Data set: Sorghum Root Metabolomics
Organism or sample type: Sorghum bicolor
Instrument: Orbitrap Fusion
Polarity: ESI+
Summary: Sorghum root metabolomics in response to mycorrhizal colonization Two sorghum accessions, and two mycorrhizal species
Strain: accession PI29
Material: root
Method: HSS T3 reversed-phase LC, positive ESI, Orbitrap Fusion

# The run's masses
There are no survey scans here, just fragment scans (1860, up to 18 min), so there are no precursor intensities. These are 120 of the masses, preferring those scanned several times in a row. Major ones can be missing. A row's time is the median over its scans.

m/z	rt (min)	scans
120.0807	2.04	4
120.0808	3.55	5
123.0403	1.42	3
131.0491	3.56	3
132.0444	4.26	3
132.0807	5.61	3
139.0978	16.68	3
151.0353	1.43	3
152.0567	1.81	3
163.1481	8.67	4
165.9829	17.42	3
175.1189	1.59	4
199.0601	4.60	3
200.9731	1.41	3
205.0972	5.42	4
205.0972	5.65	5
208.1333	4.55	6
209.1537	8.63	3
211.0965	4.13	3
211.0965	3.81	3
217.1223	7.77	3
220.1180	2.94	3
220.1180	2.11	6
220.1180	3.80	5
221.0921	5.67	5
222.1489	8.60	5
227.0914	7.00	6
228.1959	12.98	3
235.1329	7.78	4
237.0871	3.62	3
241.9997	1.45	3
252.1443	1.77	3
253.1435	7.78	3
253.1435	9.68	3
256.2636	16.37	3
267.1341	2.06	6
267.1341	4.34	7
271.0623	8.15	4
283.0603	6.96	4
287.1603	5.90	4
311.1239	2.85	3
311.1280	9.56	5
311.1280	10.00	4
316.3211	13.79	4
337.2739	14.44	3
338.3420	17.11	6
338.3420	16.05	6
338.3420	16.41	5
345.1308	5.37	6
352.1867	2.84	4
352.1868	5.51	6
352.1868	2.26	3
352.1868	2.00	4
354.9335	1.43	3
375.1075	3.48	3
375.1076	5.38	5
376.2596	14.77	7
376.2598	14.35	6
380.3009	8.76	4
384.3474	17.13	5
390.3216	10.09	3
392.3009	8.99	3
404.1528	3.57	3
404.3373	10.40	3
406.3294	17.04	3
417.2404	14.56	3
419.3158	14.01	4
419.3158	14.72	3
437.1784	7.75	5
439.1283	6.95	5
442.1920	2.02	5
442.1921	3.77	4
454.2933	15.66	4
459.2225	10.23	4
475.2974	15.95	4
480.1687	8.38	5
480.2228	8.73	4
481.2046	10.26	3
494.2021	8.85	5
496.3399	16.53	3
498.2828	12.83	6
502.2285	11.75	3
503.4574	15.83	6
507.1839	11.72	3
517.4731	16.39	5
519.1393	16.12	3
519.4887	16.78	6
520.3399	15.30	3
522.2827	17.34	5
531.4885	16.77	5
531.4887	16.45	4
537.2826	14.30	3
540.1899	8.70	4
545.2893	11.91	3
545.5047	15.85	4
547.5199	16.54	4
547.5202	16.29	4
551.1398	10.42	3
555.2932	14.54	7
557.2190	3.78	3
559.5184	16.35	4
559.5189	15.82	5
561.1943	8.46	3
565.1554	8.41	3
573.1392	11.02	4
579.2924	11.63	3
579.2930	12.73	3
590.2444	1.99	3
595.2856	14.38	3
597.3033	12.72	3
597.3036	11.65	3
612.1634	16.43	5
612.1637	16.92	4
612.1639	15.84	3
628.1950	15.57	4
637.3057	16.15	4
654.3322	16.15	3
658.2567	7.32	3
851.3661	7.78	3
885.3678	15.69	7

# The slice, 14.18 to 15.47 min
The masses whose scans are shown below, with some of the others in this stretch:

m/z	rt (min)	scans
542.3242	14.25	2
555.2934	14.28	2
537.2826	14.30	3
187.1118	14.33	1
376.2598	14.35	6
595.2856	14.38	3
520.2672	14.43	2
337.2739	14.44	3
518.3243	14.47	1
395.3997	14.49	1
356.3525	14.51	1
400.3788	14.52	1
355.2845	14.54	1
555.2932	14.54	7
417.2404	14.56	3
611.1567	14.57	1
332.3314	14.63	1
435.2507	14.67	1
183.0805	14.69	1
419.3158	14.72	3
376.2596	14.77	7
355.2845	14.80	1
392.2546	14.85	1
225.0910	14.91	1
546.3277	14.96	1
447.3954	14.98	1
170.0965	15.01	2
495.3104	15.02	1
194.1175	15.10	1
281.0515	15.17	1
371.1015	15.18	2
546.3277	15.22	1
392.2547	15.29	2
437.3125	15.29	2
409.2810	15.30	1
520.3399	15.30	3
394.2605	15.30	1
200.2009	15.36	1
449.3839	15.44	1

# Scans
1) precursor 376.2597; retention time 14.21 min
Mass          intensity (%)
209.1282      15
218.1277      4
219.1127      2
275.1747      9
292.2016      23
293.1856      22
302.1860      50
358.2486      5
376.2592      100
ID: Ion formula C21H34N3O3+; adduct and structure open. Confidence 0.93.
Peak formulas, by exact mass: 209.1282 C11H17N2O2+ | 218.1277 C12H16N3O+ | 219.1127 C12H15N2O2+ | 275.1747 C16H23N2O2+ | 292.2016 C16H26N3O2+ | 293.1856 C16H25N2O3+ | 302.1860 C17H24N3O2+ | 358.2486 C21H32N3O2+ | 376.2592 C21H34N3O3+ (precursor)

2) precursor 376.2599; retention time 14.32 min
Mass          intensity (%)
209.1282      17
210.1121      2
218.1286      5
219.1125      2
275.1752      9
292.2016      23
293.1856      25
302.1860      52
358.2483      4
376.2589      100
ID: Ion formula C21H34N3O3+; adduct and structure open. Confidence 0.93.
Peak formulas, by exact mass: 209.1282 C11H17N2O2+ | 210.1121 C11H16NO3+ | 218.1286 C12H16N3O+ | 219.1125 C12H15N2O2+ | 275.1752 C16H23N2O2+ | 292.2016 C16H26N3O2+ | 293.1856 C16H25N2O3+ | 302.1860 C17H24N3O2+ | 358.2483 C21H32N3O2+ | 376.2589 C21H34N3O3+ (precursor)

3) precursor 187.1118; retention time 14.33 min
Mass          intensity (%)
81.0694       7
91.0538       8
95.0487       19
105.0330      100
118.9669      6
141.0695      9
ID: Ion formula C13H15O+; adduct and structure open. Confidence 1.00.
Peak formulas, by exact mass: 81.0694 C6H9+ | 91.0538 C7H7+ | 95.0487 C6H7O+ | 105.0330 C7H5O+ | 141.0695 C11H9+

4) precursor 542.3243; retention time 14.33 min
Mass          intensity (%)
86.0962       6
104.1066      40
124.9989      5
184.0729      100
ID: [M+H]+ of LPC 20:5, C28H48NO7P (rule-based lipid annotation).
Peak formulas, by exact mass: 86.0962 C5H12N+ | 104.1066 C5H14NO+ | 124.9989 C2H6O4P+ | 184.0729 C5H15NO4P+

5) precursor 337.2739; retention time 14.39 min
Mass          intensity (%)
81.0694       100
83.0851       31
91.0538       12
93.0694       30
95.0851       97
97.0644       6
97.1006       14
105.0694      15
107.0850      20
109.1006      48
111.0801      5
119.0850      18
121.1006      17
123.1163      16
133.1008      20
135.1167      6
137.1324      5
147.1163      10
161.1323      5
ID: Ion formula C21H37O3+; adduct and structure open. Confidence 1.00.
Peak formulas, by exact mass: 81.0694 C6H9+ | 83.0851 C6H11+ | 91.0538 C7H7+ | 93.0694 C7H9+ | 95.0851 C7H11+ | 97.0644 C6H9O+ | 97.1006 C7H13+ | 105.0694 C8H9+ | 107.0850 C8H11+ | 109.1006 C8H13+ | 111.0801 C7H11O+ | 119.0850 C9H11+ | 121.1006 C9H13+ | 123.1163 C9H15+ | 133.1008 C10H13+ | 135.1167 C10H15+ | 137.1324 C10H17+ | 147.1163 C11H15+ | 161.1323 C12H17+

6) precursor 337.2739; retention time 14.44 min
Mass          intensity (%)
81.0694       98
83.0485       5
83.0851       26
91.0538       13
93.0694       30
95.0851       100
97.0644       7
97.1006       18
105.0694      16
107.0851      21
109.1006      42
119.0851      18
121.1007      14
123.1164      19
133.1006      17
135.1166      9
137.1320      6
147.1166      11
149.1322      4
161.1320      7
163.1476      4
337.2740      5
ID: Ion formula C21H37O3+; adduct and structure open. Confidence 1.00.
Peak formulas, by exact mass: 81.0694 C6H9+ | 83.0485 C5H7O+ | 83.0851 C6H11+ | 91.0538 C7H7+ | 93.0694 C7H9+ | 95.0851 C7H11+ | 97.0644 C6H9O+ | 97.1006 C7H13+ | 105.0694 C8H9+ | 107.0851 C8H11+ | 109.1006 C8H13+ | 119.0851 C9H11+ | 121.1007 C9H13+ | 123.1164 C9H15+ | 133.1006 C10H13+ | 135.1166 C10H15+ | 137.1320 C10H17+ | 147.1166 C11H15+ | 149.1322 C11H17+ | 161.1320 C12H17+ | 163.1476 C12H19+ | 337.2740 C21H37O3+ (precursor)

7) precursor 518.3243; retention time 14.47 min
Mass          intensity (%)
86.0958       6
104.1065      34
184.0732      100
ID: Fragments are those of a lysophosphatidylcholine. Mass fits LPC 18:3, C26H48NO7P, as [M+H]+.
Peak formulas, by exact mass: 86.0958 C5H12N+ | 104.1065 C5H14NO+ | 184.0732 C5H15NO4P+

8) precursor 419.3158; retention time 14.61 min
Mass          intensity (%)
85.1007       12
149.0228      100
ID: Likely formula C26H42O4 ([M+H]+, ion C26H43O4+). Confidence 0.95. Class: Benzene and substituted derivatives.
Peak formulas, by exact mass: 85.1007 C6H13+ | 149.0228 C8H5O3+

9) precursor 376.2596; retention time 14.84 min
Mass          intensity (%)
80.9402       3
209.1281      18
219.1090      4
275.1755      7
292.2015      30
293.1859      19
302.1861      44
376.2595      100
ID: Ion formula C21H34N3O3+; adduct and structure open. Confidence 0.93.
Peak formulas, by exact mass: 209.1281 C11H17N2O2+ | 275.1755 C16H23N2O2+ | 292.2015 C16H26N3O2+ | 293.1859 C16H25N2O3+ | 302.1861 C17H24N3O2+ | 376.2595 C21H34N3O3+ (precursor)

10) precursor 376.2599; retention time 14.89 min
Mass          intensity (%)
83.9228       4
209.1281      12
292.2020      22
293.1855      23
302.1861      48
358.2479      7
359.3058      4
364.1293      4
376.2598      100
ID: Ion formula C21H34N3O3+; adduct and structure open. Confidence 0.93.
Peak formulas, by exact mass: 209.1281 C11H17N2O2+ | 293.1855 C16H25N2O3+ | 302.1861 C17H24N3O2+ | 358.2479 C21H32N3O2+ | 376.2598 C21H34N3O3+ (precursor)

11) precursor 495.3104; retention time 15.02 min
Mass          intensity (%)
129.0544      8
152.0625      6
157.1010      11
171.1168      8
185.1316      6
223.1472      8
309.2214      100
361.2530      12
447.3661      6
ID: Low-mass fragments fit 171.1168 C13H15+, 157.1010 C12H13+, 129.0544 C6H9O3+. No confident formula. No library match.

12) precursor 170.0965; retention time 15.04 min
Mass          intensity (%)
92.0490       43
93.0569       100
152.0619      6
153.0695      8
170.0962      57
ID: Diphenylamine, C12H11N, [M+H]+, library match (level 2). SMILES N(c1ccccc1)c1ccccc1.
Peak formulas, by exact mass: 92.0490 C6H6N+ | 93.0569 C6H7N+• | 153.0695 C12H9+ | 170.0962 C12H12N+ (precursor)

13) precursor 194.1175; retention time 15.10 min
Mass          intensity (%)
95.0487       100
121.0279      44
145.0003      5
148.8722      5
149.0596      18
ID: Ion formula C11H16NO2+; adduct and structure open. Confidence 1.00.
Peak formulas, by exact mass: 95.0487 C6H7O+ | 121.0279 C7H5O2+ | 149.0596 C9H9O2+

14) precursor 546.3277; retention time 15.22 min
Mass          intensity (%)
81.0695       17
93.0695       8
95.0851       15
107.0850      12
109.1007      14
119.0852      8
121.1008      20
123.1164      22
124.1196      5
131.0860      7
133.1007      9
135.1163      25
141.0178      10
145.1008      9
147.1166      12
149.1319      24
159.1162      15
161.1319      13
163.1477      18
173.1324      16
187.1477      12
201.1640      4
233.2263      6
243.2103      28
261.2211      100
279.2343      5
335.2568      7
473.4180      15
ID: Likely formula C27H44O10 ([M+NH4]+, ion C27H48NO10+). Confidence 0.96. Class: Fatty Acyls.
Peak formulas, by exact mass: 81.0695 C6H9+ | 93.0695 C7H9+ | 95.0851 C7H11+ | 107.0850 C8H11+ | 109.1007 C8H13+ | 119.0852 C9H11+ | 121.1008 C9H13+ | 123.1164 C9H15+ | 131.0860 C10H11+ | 133.1007 C10H13+ | 135.1163 C10H15+ | 141.0178 C6H5O4+ | 145.1008 C11H13+ | 147.1166 C11H15+ | 149.1319 C11H17+ | 159.1162 C12H15+ | 161.1319 C12H17+ | 163.1477 C12H19+ | 173.1324 C13H17+ | 187.1477 C14H19+ | 201.1640 C15H21+ | 233.2263 C17H29+ | 243.2103 C18H27+ | 261.2211 C18H29O+ | 335.2568 C21H35O3+

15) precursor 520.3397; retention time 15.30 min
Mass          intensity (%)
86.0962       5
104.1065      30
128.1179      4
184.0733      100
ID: [M+H]+ of LPC 18:2, C26H50NO7P (rule-based lipid annotation).
Peak formulas, by exact mass: 86.0962 C5H12N+ | 104.1065 C5H14NO+ | 184.0733 C5H15NO4P+

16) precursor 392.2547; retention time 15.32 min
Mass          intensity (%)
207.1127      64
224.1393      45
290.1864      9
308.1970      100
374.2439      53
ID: Likely formula C21H33N3O4 ([M+H]+, ion C21H34N3O4+). Confidence 0.96. Class: Benzene and substituted derivatives.
Possible structures for C21H33N3O4 [M+H]+ (probability): CC(C)(C)C(=O)Nc1cc(NC(=O)C(C)(C)C)c(O)c(NC(=O)C(C)(C)C)c1 (in silico): 4% | CC(C)CC(=O)Nc1cc(NC(=O)CC(C)C)c(O)c(NC(=O)CC(C)C)c1 (in silico): 4% | CCCCC(=O)Nc1cc(NC(=O)CCCC)c(O)c(NC(=O)CCCC)c1 (in silico): 3% | something else: 89%
Peak formulas, by exact mass: 207.1127 C11H15N2O2+ | 224.1393 C11H18N3O2+ | 308.1970 C18H28O4+•

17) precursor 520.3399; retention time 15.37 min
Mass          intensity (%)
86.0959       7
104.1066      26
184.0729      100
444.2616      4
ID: Level 3: LPC 18:2 | C26H50NO7P | [M+H]+.
Peak formulas, by exact mass: 86.0959 C5H12N+ | 104.1066 C5H14NO+ | 184.0729 C5H15NO4P+

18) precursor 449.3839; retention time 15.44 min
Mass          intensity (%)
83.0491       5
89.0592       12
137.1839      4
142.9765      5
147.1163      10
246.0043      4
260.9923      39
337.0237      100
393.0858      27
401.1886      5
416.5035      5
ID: Low-mass fragments fit 147.1163 C11H15+, 89.0592 C4H9O2+, 83.0491 C5H7O+. No confident formula. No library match.

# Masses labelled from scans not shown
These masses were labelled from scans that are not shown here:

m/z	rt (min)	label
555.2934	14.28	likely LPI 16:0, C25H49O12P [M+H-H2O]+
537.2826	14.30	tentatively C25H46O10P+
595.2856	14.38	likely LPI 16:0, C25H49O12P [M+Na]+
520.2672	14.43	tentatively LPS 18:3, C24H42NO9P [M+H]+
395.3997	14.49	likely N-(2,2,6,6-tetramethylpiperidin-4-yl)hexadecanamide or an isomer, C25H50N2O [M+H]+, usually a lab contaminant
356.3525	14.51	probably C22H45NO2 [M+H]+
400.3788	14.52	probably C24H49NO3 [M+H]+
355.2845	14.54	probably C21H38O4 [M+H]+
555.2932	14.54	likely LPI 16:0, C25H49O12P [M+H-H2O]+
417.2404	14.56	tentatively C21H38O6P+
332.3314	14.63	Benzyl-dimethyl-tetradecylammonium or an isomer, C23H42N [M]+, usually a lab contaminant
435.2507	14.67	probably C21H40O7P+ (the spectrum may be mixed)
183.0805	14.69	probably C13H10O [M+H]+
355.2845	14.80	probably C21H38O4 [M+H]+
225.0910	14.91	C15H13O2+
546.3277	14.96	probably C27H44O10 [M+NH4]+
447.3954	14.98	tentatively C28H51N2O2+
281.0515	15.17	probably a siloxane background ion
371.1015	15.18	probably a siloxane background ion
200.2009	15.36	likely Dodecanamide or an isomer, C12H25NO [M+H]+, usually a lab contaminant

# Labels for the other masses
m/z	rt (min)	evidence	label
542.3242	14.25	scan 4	LPC 20:5, C28H48NO7P [M+H]+
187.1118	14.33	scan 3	C13H15O+
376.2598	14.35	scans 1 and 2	C21H34N3O3+
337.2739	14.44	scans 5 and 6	C21H37O3+
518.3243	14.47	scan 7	LPC 18:3, C26H48NO7P [M+H]+
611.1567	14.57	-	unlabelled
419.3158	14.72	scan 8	probably C26H42O4 [M+H]+
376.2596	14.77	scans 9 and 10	C21H34N3O3+
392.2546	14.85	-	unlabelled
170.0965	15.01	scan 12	putatively Diphenylamine, C12H11N [M+H]+
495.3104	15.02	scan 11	unlabelled
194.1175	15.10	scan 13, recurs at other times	C11H16NO2+ (perhaps background, or a peak's tail)
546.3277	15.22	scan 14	probably C27H44O10 [M+NH4]+
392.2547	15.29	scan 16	probably C21H33N3O4 [M+H]+
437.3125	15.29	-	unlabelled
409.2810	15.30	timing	probably [M+NH4]+ of the molecule that gives 392.2547 (C21H33N3O4)
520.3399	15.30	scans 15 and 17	LPC 18:2, C26H50NO7P [M+H]+
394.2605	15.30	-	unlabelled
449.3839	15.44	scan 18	unlabelled

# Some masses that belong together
- At 15.29 min, 2 masses probably come from one molecule, C21H33N3O4: 392.2547 [M+H]+ and 409.2810 [M+NH4]+.